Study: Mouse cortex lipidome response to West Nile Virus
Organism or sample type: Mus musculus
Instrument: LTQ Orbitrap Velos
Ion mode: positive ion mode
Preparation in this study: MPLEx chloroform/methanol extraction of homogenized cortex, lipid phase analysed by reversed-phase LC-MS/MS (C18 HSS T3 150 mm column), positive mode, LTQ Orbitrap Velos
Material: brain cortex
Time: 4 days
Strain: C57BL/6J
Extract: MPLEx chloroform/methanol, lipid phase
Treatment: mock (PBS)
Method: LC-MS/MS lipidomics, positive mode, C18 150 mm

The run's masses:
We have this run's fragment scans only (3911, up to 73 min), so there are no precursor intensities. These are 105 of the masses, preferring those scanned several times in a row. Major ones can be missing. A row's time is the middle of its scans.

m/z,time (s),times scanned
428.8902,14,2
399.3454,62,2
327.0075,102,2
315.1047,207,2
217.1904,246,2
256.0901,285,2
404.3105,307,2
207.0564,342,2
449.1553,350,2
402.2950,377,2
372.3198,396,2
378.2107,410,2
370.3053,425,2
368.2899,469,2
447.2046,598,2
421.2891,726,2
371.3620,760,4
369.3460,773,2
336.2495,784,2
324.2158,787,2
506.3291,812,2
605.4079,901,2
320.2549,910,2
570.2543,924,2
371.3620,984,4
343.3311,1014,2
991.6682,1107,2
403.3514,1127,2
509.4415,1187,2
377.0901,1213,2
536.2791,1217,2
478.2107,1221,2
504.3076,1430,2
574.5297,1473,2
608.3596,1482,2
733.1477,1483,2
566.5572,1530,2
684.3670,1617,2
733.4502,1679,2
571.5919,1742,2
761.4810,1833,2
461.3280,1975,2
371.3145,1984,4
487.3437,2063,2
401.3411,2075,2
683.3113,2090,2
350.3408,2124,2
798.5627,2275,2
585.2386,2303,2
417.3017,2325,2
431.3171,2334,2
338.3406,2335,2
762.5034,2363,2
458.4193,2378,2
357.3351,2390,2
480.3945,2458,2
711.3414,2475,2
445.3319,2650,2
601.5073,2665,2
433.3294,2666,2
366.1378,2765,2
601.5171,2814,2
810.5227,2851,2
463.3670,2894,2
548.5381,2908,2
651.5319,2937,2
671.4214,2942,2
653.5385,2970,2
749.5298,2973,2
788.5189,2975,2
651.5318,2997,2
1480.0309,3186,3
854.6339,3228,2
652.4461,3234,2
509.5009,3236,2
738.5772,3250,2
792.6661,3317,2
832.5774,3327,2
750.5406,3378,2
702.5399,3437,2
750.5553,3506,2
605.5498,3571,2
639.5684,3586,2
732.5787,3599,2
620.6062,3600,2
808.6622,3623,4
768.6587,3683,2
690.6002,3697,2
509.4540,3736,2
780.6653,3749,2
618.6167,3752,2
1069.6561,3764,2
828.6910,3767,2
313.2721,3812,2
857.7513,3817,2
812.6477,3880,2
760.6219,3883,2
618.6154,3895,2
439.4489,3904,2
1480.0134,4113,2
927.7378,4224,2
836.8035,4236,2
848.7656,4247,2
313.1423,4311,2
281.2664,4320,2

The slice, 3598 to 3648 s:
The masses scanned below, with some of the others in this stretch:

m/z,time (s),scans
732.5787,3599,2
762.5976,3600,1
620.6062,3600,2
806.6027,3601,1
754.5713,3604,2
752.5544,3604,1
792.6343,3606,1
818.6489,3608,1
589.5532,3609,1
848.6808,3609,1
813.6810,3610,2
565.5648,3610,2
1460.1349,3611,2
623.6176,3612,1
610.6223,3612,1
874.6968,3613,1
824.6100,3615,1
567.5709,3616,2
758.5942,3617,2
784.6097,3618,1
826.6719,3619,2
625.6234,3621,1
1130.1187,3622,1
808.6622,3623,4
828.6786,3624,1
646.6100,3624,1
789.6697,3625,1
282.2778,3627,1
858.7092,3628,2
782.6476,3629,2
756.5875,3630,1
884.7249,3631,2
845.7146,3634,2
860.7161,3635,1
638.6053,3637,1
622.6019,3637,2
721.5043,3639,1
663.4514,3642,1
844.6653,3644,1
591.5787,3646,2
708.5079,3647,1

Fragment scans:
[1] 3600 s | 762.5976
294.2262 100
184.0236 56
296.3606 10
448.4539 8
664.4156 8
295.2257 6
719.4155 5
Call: Fragment formulas: 295.2257 C18H31O3+, 294.2262 C14H32NO5+, 184.0236 C7H6NO5+. Likely the lipid PC 34:0 (C42H84NO8P, [M+H]+). Confidence 0.71.

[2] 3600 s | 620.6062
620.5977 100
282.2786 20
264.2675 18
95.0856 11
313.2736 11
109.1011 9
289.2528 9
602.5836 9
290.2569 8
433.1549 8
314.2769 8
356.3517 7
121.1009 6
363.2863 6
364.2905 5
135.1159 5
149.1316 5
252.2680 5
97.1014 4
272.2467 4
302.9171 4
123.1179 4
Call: Fragments with one fitting formula: 149.1316 C11H17+, 135.1159 C10H15+, 121.1009 C9H13+, 109.1011 C8H13+, 95.0856 C7H11+.

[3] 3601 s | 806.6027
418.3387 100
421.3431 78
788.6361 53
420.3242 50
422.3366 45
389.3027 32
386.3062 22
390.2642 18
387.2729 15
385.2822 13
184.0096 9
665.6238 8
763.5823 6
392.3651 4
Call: Fragments: 422.3366 C22H49NO4P+, 421.3431 C23H50O4P+, 389.3027 C25H41O3+. Ion formula probably C47H85NO7P+. Confidence 0.71.

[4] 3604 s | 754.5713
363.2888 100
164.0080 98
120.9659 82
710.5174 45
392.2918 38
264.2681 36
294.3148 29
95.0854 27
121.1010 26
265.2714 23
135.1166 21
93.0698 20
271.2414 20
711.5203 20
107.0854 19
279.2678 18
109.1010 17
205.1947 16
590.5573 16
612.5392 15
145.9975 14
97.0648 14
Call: Peaks explained: 392.2918 C20H43NO4P+, 363.2888 C23H39O3+, 294.3148 C20H40N+, 264.2681 C18H34N+. [M+H]+ of PE O-38:4, C43H80NO7P. Confidence 0.97.

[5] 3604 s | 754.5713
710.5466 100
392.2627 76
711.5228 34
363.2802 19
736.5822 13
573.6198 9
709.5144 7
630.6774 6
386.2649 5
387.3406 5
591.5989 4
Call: The ion is C43H81NO7P+. A better scan would help confirm this.

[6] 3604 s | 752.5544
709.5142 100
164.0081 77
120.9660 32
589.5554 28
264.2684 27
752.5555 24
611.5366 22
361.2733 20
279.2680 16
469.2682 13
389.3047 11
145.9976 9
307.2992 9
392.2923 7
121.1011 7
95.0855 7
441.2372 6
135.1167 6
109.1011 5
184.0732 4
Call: Mass differences fit C2H8NO4P to 611.5366. Fragments with one fitting formula: 135.1167 C10H15+, 121.1011 C9H13+, 95.0855 C7H11+.

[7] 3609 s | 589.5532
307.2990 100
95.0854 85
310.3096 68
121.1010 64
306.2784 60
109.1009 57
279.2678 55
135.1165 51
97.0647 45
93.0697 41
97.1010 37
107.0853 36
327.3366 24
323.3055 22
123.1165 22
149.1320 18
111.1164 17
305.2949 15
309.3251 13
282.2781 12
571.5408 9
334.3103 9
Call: Ion formula probably C39H73O3+. Confidence 0.59.

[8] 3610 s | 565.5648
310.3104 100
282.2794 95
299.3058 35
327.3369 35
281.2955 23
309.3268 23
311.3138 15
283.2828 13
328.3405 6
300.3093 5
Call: Likely N-[2-(hexadecanoylamino)ethyl]octadecanamide, CCCCCCCCCCCCCCCCCC(=O)NCCNC(=O)CCCCCCCCCCCCCCC or a close isomer (C36H72N2O2, [M+H]+). Confidence 0.73. Likely class: Fatty Acyls.

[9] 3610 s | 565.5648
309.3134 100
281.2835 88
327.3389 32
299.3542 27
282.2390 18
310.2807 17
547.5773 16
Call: [M+H]+ of C36H72N2O2; a weak lead is N-[2-(hexadecanoylamino)ethyl]octadecanamide, CCCCCCCCCCCCCCCCCC(=O)NCCNC(=O)CCCCCCCCCCCCCCC or something close to it. A better scan would help confirm this. Confidence 0.69.

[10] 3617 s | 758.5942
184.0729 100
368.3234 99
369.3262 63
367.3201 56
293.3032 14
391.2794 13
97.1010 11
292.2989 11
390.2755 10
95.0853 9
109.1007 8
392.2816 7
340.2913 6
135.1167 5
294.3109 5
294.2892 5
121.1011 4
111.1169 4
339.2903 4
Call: Fragments with one fitting formula: 135.1167 C10H15+, 109.1007 C8H13+, 97.1010 C7H13+, 95.0853 C7H11+.

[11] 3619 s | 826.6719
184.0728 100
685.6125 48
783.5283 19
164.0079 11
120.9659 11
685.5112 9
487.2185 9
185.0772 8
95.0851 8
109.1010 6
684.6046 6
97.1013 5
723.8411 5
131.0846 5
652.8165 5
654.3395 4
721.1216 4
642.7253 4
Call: Fragments with one fitting formula: 109.1010 C8H13+, 97.1013 C7H13+, 95.0851 C7H11+.

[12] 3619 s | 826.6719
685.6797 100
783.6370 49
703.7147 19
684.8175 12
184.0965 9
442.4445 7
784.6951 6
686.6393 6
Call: Ion formula probably C48H92NO9+. This ion alone may not settle the call.

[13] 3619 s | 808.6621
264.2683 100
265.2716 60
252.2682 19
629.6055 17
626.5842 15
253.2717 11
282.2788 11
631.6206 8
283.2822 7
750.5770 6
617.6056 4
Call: hexosylceramide; HexCer 18:1;O2/24:2; C48H89NO8; [M+H]+.

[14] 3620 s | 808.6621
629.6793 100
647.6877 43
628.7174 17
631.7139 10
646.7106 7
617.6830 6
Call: Tentatively the lipid HexCer 42:3;O2 (C48H89NO8, [M+H]+). A better scan would help confirm this. Confidence 0.58.

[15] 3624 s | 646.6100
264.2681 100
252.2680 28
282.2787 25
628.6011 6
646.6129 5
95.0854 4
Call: Cer 18:1;O2/24:2, C42H79NO3, [M+H]+; ceramide by its class-specific fragments.

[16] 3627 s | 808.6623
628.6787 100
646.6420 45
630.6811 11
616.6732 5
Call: The ion is C48H90NO8+. A better scan would help confirm this.

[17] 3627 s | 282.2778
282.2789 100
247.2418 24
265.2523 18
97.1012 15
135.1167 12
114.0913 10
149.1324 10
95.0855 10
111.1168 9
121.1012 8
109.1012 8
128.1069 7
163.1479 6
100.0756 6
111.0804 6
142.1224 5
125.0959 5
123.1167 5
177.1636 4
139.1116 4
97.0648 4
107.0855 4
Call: Fragments: 265.2523 C18H33O+, 247.2418 C18H31+, 97.1012 C7H13+. The ion is C18H36NO+. Confidence 1.00. Likely class: Fatty Acyls.

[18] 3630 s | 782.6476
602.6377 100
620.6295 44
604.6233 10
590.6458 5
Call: The ion is C46H88NO8+. A better scan would help confirm this. Confidence 0.98.

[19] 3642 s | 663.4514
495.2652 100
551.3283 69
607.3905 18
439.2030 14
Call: Mass differences fit C4H8 to 607.3905. Likely Tris(2,4-di-tert-butylphenyl)phosphate, CC(C)(C)c1ccc(OP(=O)(Oc2ccc(C(C)(C)C)cc2C(C)(C)C)Oc2ccc(C(C)(C)C)cc2C(C)(C)C)c(C(C)(C)C)c1 or a close isomer (C42H63O4P, [M+H]+). Confidence 0.75. Likely class: Organic phosphoric acids and derivatives.
Ranked candidates for C42H63O4P [M+H]+: Tris(2,4-di-tert-butylphenyl)phosphate, CC(C)(C)c1ccc(OP(=O)(Oc2ccc(C(C)(C)C)cc2C(C)(C)C)Oc2ccc(C(C)(C)C)cc2C(C)(C)C)c(C(C)(C)C)c1 0.40; tris(3,5-ditert-butylphenyl) phosphate, CC(C)(C)c1cc(OP(=O)(Oc2cc(C(C)(C)C)cc(C(C)(C)C)c2)Oc2cc(C(C)(C)C)cc(C(C)(C)C)c2)cc(C(C)(C)C)c1 0.04; other 0.56

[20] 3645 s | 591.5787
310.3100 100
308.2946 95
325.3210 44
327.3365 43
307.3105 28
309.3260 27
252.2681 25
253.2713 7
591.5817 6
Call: [M+H]+ of C38H74N2O2; a weak lead is N-[2-[[(Z)-octadec-9-enoyl]amino]ethyl]octadecanamide, CCCCCCCCC=CCCCCCCCC(=O)NCCNC(=O)CCCCCCCCCCCCCCCCC or something close to it. Confidence 0.63. Likely class: Fatty Acyls.

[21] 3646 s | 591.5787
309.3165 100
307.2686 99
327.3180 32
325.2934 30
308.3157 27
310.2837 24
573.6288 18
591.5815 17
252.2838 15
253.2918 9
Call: The ion is C38H75N2O2+. A better scan would help confirm this. Much of the strong signal is not assigned to this ion.

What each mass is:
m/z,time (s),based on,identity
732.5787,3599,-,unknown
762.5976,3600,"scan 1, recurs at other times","likely PC 34:0, C42H84NO8P [M+H]+ (perhaps background, or a peak's tail)"
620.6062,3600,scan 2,unknown
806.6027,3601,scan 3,tentatively C47H85NO7P+
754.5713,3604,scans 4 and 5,"PE O-38:4, C43H80NO7P [M+H]+"
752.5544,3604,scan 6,unknown
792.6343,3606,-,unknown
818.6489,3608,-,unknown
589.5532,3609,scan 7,tentatively C39H73O3+
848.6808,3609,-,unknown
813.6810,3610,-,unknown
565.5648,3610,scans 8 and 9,"likely N-[2-(hexadecanoylamino)ethyl]octadecanamide or an isomer, C36H72N2O2 [M+H]+, usually a lab contaminant"
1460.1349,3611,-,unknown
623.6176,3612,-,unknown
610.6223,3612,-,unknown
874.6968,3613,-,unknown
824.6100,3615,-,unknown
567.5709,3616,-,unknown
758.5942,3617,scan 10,unknown
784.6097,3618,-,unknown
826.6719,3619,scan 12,tentatively C48H92NO9+
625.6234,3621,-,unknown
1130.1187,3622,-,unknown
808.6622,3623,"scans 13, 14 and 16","HexCer 18:1;O2/24:2, C48H89NO8 [M+H]+"
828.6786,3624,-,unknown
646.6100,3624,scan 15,"Cer 18:1;O2/24:2, C42H79NO3 [M+H]+"
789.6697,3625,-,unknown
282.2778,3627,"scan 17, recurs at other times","C18H36NO+ (perhaps background, or a peak's tail)"
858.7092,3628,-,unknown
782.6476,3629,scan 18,probably C46H88NO8+
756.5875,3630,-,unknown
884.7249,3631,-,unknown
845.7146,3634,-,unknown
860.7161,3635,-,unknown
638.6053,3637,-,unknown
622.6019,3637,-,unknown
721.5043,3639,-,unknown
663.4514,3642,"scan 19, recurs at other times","likely Tris(2,4-di-tert-butylphenyl)phosphate or an isomer, C42H63O4P [M+H]+, usually a lab contaminant (perhaps background, or a peak's tail)"
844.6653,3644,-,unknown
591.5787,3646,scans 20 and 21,"tentatively N-[2-[[(Z)-octadec-9-enoyl]amino]ethyl]octadecanamide or an isomer, C38H74N2O2 [M+H]+, usually a lab contaminant"
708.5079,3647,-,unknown